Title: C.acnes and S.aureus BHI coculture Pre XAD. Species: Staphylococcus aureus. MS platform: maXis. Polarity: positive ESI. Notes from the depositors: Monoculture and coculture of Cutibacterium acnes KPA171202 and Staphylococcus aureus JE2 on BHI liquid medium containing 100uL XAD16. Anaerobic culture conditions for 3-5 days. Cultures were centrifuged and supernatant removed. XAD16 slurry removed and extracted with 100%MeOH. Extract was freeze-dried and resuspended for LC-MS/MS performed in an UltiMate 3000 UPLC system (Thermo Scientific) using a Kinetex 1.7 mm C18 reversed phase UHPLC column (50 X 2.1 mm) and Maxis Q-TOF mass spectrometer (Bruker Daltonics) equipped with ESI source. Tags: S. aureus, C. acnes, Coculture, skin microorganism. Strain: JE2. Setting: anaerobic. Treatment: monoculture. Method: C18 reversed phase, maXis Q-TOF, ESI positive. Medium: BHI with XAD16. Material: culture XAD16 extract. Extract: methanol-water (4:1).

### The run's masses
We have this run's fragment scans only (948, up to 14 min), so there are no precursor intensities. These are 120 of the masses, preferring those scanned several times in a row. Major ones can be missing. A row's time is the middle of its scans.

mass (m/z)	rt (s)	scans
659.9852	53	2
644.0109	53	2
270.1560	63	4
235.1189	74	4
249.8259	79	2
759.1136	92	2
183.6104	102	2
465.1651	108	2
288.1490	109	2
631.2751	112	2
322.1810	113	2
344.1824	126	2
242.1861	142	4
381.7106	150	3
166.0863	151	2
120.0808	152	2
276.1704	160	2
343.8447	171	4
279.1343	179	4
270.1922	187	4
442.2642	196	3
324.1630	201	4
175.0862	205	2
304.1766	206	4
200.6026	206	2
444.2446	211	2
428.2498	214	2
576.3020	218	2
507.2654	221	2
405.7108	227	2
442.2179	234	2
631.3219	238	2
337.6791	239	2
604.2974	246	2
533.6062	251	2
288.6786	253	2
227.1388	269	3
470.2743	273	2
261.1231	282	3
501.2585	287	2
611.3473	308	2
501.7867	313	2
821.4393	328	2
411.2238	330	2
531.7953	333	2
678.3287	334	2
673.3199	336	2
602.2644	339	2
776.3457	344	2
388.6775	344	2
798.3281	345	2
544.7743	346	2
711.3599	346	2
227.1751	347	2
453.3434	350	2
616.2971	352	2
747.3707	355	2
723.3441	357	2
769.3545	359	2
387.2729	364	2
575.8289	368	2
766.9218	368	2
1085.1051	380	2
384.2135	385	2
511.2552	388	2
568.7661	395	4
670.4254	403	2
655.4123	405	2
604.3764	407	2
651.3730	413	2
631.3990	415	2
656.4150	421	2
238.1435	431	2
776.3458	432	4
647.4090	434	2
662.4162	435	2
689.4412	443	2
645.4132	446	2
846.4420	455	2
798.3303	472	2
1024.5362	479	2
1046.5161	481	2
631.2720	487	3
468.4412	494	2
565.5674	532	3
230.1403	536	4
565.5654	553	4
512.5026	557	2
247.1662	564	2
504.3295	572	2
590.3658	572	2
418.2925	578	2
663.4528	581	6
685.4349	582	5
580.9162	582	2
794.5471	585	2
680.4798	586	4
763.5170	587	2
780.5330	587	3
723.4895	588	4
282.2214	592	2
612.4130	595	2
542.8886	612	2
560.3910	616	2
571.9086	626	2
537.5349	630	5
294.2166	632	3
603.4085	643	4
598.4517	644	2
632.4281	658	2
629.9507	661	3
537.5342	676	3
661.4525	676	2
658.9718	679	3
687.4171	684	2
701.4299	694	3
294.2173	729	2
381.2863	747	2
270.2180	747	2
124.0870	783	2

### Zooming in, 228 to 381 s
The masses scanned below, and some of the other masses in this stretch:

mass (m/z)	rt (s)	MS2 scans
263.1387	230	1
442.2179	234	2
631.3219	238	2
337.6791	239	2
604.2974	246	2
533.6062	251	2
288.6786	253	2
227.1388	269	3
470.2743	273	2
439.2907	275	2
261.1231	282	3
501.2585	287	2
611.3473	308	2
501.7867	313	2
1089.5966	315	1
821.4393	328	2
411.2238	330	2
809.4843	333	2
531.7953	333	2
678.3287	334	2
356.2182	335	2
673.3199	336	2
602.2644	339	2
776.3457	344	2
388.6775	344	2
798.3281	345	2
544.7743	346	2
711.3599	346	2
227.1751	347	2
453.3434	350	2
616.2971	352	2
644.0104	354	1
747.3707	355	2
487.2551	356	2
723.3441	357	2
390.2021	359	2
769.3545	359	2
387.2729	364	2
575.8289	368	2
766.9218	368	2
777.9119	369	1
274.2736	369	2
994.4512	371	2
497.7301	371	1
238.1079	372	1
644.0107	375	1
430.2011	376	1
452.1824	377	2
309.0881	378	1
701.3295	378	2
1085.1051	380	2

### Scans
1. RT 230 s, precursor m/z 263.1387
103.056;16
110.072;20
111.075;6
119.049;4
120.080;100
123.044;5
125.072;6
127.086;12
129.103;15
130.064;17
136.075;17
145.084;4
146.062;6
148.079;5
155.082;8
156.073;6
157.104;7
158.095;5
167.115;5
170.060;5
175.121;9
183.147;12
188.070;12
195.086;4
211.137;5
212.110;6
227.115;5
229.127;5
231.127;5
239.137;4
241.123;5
The ion is C14H19N2O3+. Class: Carboxylic acids and derivatives. Possibly formed in the source.
Peaks:
  119.049 C8H7O+
  120.080 C8H10N+
  123.044 C7H7O2+
  127.086 C6H11N2O+
  129.103 C6H13N2O+
  130.064 C9H8N+
  136.075 C8H10NO+
  155.082 C7H11N2O2+
  170.060 C11H8NO+
  188.070 C11H10NO2+ loss of C3H9NO

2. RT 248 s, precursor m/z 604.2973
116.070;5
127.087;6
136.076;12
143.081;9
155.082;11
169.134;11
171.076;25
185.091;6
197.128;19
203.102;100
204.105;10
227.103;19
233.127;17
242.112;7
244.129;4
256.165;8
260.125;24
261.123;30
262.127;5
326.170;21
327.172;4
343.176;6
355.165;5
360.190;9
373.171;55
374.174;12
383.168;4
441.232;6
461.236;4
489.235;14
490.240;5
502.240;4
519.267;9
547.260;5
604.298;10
Ion C29H42N5O9+, likely [M+H]+ of C29H41N5O9; structure open.
Peaks:
  116.070 C5H10NO2+
  127.087 C6H11N2O+
  136.076 C8H10NO+
  143.081 C6H11N2O2+
  155.082 C7H11N2O2+
  169.134 C9H17N2O+
  171.076 C7H11N2O3+
  185.091 C8H13N2O3+
  197.128 C10H17N2O2+
  203.102 C8H15N2O4+
  227.103 C10H15N2O4+
  242.112 C10H16N3O4+
  244.129 C10H18N3O4+
  256.165 C12H22N3O3+
  260.125 C10H18N3O5+
  261.123 C14H17N2O3+
  326.170 C15H24N3O5+
  355.165 C20H23N2O4+
  373.171 C15H25N4O7+
  489.235 C24H33N4O7+
  604.298 C29H42N5O9+ precursor
Structure candidates for C29H41N5O9 [M+H]+, most likely first:
  beta-casochemotide-1, CC(C)C(NC(=O)C1CCCN1C(=O)C(N)Cc1ccc(O)cc1)C(=O)NC(CCC(=O)O)C(=O)N1CCCC1C(=O)O (43%)
  something else (57%)

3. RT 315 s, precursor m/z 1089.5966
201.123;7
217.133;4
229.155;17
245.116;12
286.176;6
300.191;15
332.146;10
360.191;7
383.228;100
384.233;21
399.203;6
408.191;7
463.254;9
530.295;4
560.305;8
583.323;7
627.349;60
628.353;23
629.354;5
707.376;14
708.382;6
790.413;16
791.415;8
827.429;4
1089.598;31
Ion C55H81N10O13+, likely [M+H]+ of C55H80N10O13; structure open. Class: Polypeptides.
Peaks:
  201.123 C9H17N2O3+
  217.133 C13H17N2O+
  229.155 C11H21N2O3+
  300.191 C14H26N3O4+
  1089.598 C55H81N10O13+ precursor
Structure candidates for C55H80N10O13 [M+H]+, most likely first:
  CCC(C)C(NC(=O)C1CCCN1C(=O)CNC(=O)C1CCCN1C(=O)C(Cc1ccccc1)NC(=O)C1CCCN1C(=O)C(Cc1ccc(O)cc1)NC(=O)C(NC(=O)C(CC(C)C)NC(=O)C(N)CO)C(C)C)C(=O)O (50%)
  something else (50%)

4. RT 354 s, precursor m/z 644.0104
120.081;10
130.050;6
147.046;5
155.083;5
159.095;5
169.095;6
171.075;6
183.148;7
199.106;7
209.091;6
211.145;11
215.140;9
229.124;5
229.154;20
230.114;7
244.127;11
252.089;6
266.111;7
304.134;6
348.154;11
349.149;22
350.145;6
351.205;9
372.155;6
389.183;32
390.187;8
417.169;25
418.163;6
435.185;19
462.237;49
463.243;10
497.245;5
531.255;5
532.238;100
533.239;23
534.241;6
By mass alone: 130.050 C5H8NO3+, 120.081 C8H10N+. No formula scored well. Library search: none.

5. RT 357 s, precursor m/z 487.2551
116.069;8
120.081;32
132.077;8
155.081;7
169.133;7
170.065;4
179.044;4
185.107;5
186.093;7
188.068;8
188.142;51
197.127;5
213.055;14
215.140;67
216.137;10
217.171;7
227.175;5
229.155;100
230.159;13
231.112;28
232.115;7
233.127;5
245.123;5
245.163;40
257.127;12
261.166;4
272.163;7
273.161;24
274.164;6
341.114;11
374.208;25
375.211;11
Ion C25H35N4O6+, likely [M+H]+ of C25H34N4O6; structure open.
Peaks:
  120.081 C8H10N+
  132.077 C4H10N3O2+
  155.081 C7H11N2O2+
  169.133 C9H17N2O+
  170.065 C4H12NO6+
  179.044 C8H7N2O3+
  185.107 C12H13N2+
  213.055 C13H9O3+
  215.140 C10H19N2O3+
  227.175 C12H23N2O2+
  229.155 C11H21N2O3+
  233.127 C13H17N2O2+
  245.123 C9H17N4O4+
  257.127 C15H17N2O2+
  273.161 C16H21N2O2+
  341.114 C18H17N2O5+
  374.208 C20H28N3O4+

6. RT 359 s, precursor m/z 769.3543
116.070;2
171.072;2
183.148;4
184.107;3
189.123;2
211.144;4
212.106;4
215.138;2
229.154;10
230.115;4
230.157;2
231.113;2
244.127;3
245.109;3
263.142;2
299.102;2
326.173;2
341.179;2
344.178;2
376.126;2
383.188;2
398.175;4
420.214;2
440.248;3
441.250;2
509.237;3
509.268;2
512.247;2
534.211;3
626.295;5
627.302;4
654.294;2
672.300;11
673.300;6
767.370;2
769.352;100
Ion C39H50N6NaO9+, likely [M+Na]+ of C39H50N6O9; structure open. This ion alone may not settle the call.
Peaks:
  116.070 C5H10NO2+
  189.123 C8H17N2O3+
  211.144 C11H19N2O2+
  212.106 C14H14NO+
  229.154 C11H21N2O3+
  244.127 C8H19N3NaO4+
  245.109 C5H17N4O7+
  440.248 C18H35N5NaO6+
  512.247 C24H35N5NaO6+
  654.294 C36H40N5O7+
  769.352 C39H50N6NaO9+ precursor

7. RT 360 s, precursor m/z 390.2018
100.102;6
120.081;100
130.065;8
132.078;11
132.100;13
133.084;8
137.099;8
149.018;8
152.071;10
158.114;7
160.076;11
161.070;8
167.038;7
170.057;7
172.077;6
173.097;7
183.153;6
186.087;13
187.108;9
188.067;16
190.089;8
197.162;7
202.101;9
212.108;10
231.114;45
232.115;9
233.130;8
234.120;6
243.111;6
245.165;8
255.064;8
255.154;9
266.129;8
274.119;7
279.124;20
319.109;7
Tentative composition C20H28N3O5+.
Peaks:
  120.081 C8H10N+
  130.065 C9H8N+
  152.071 C8H10NO2+
  160.076 C10H10NO+
  161.070 C9H9N2O+
  170.057 C6H8N3O3+
  173.097 C12H13O+
  186.087 C7H12N3O3+
  187.108 C8H15N2O3+
  188.067 C6H10N3O4+
  231.114 C13H15N2O2+
  245.165 C15H21N2O+
  274.119 C14H16N3O3+
  279.124 C18H17NO2+•

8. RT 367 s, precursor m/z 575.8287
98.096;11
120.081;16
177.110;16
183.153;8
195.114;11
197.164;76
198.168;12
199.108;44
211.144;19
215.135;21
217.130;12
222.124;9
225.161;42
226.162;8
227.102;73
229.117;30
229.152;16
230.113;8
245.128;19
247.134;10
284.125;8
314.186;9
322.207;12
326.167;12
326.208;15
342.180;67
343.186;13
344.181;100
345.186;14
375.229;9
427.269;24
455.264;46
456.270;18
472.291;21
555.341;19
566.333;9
By mass alone: 120.081 C8H10N+, 98.096 C6H12N+. Commonly read as 120.081 (phenylalanine immonium), though other structures fit. No formula scored well. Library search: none.

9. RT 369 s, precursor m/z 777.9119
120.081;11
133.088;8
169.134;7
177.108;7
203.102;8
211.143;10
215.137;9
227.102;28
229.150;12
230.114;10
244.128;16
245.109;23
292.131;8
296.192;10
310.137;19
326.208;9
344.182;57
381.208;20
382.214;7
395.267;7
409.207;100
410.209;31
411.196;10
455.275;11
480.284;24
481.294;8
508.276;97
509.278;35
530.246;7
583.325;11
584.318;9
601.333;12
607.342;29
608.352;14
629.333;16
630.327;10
By mass alone: 169.134 C9H17N2O+, 120.081 C8H10N+. No formula scored well. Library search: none.

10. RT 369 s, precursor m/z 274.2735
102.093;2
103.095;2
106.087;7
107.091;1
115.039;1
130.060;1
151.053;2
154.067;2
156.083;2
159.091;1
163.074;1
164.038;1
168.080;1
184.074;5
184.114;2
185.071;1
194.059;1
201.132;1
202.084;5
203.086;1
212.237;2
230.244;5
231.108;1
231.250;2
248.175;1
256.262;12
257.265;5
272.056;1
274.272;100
By mass alone: 106.087 C4H12NO2+. No formula scored well. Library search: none.

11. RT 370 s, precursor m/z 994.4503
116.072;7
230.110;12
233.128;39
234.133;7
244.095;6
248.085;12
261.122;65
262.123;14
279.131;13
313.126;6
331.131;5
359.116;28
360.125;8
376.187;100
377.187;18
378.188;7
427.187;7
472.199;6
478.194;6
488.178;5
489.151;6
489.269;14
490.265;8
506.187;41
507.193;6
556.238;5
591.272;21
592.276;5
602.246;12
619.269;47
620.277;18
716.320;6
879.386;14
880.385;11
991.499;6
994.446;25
Tentative composition C47H64N9O15+.
Peaks:
  233.128 C13H17N2O2+
  244.095 C10H10N7O+
  359.116 C8H19N6O10+
  879.386 C42H55N8O13+
  994.446 C47H64N9O15+ precursor

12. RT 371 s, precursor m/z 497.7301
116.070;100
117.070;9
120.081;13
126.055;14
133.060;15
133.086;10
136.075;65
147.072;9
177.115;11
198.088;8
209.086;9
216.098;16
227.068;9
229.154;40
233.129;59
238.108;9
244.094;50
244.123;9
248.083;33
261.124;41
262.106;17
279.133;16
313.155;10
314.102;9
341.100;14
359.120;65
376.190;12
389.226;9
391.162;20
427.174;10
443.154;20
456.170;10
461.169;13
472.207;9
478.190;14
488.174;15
By mass alone: 133.086 C6H13O3+, 120.081 C8H10N+. No formula scored well. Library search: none.

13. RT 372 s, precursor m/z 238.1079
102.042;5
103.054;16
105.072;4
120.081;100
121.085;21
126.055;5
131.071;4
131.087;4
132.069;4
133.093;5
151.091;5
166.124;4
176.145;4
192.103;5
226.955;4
Formula candidates: C12H16NO4+, score 0.75. If right, neutral C12H15NO4, [M+H]+. If C12H16NO4+: assigned product ions: 192.103 C11H14NO2+, 126.055 C6H8NO2+, 120.081 C8H10N+, 103.054 C8H7+. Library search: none.

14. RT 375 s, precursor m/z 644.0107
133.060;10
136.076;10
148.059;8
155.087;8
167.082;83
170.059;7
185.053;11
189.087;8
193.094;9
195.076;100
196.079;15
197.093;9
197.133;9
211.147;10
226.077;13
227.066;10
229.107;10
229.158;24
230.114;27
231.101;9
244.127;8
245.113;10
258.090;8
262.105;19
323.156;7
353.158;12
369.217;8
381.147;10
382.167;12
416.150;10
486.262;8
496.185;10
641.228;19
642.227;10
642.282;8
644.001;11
By mass alone: 167.082 C8H11N2O2+, 136.076 C8H10NO+. No formula scored well. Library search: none.

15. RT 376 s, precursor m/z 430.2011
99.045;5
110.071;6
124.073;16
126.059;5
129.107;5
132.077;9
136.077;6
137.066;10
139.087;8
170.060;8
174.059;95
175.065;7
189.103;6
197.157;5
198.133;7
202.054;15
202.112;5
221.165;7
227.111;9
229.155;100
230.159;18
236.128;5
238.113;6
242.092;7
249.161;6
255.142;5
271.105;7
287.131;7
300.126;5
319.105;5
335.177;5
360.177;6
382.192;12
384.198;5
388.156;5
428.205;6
Tentative composition C19H32N3O6S+. Class: Carboxylic acids and derivatives. A better scan would help confirm this.
Peaks:
  99.045 C5H7O2+
  110.071 C5H8N3+
  132.077 C4H10N3O2+
  139.087 C7H11N2O+
  174.059 C7H12NO2S+
  189.103 C11H13N2O+
  202.054 C8H12NO3S+
  221.165 C13H21N2O+
  229.155 C11H21N2O3+
  236.128 C13H18NO3+
  249.161 C14H21N2O2+
  255.142 C14H23O2S+
  287.131 C14H23O4S+
  300.126 C14H22NO4S+
  335.177 C18H27N2O2S+ loss of CH5NO4
  388.156 C16H26N3O6S+ loss of C3H6

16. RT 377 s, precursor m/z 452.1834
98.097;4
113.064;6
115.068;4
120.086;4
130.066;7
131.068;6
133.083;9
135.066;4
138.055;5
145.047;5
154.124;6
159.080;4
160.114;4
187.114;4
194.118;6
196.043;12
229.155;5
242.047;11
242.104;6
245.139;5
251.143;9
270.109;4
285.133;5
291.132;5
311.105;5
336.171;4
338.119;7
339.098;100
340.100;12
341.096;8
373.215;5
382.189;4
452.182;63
Ion C19H31N3NaO6S+, likely [M+Na]+ of C19H31N3O6S; structure open. Class: Carboxylic acids and derivatives. A better scan would help confirm this.
Peaks:
  135.066 C5H11O4+
  138.055 C7H8NO2+
  145.047 C4H10NaO4+
  159.080 C11H11O+
  194.118 C11H16NO2+
  196.043 C9H10NO2S+
  245.139 C12H21O5+
  285.133 C14H21O6+
  291.132 C13H20N2NaO4+
  336.171 C15H27N3NaO2S+
  339.098 C13H20N2NaO5S+
  452.182 C19H31N3NaO6S+ precursor

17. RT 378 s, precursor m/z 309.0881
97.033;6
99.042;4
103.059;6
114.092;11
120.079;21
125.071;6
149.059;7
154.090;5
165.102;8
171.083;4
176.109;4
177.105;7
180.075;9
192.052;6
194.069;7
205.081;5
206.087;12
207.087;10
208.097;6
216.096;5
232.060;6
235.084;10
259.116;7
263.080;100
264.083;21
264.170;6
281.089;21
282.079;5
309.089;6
Tentative composition C17H13N2O4+. A better scan would help confirm this.

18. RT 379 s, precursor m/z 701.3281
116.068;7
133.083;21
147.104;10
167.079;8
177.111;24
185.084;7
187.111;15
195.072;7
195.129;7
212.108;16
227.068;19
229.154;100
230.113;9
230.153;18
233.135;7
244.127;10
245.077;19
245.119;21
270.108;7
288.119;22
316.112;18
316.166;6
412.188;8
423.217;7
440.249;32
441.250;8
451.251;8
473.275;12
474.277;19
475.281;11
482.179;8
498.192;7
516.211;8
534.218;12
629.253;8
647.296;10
Precursor loses 3 H2O to 647.296. Formula candidates: C40H44F3N4O4+, score 0.47. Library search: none.

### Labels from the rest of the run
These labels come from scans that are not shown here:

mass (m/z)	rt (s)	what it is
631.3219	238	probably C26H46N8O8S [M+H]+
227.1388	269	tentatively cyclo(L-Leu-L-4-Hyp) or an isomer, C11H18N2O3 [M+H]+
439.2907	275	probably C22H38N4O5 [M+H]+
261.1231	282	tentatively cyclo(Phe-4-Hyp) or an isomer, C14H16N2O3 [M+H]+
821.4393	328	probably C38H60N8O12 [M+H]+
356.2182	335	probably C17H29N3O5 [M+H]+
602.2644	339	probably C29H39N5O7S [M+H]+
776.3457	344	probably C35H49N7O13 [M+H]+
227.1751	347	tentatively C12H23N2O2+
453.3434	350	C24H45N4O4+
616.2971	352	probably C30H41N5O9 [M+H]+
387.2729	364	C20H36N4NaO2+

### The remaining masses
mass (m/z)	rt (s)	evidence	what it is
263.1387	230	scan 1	C14H19N2O3+
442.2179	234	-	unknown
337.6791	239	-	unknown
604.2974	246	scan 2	probably C29H41N5O9 [M+H]+
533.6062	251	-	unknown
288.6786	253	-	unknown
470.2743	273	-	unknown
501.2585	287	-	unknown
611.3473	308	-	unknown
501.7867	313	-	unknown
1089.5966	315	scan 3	probably C55H80N10O13 [M+H]+
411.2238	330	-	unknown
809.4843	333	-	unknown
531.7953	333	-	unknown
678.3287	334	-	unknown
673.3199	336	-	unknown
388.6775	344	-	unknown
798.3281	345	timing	probably [M+Na]+ of the molecule that gives 776.3457 (C35H49N7O13)
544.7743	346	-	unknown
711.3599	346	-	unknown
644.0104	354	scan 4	unknown
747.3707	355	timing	probably [M+H]+ of the molecule that gives 769.3545 (C39H50N6O9)
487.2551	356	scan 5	probably C25H34N4O6 [M+H]+
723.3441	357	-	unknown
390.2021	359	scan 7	tentatively C20H28N3O5+
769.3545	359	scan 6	probably C39H50N6O9 [M+Na]+
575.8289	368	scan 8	unknown
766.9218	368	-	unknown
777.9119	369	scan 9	unknown
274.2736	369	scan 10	unknown
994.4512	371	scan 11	tentatively C47H64N9O15+
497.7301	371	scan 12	unknown
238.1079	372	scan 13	unknown
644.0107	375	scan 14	unknown
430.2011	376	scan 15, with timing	probably [M+H]+ of the molecule that gives 452.1824 (C19H31N3O6S)
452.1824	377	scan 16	probably C19H31N3O6S [M+Na]+
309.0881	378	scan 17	tentatively C17H13N2O4+
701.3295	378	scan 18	unknown
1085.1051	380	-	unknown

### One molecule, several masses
- At 344 s, 2 masses probably come from one molecule, C35H49N7O13: 776.3457 [M+H]+ and 798.3281 [M+Na]+.
- At 359 s, 2 masses probably come from one molecule, C39H50N6O9: 769.3545 [M+Na]+ and 747.3707 [M+H]+.
- At 377 s, 2 masses probably come from one molecule, C19H31N3O6S: 452.1824 [M+Na]+ and 430.2011 [M+H]+.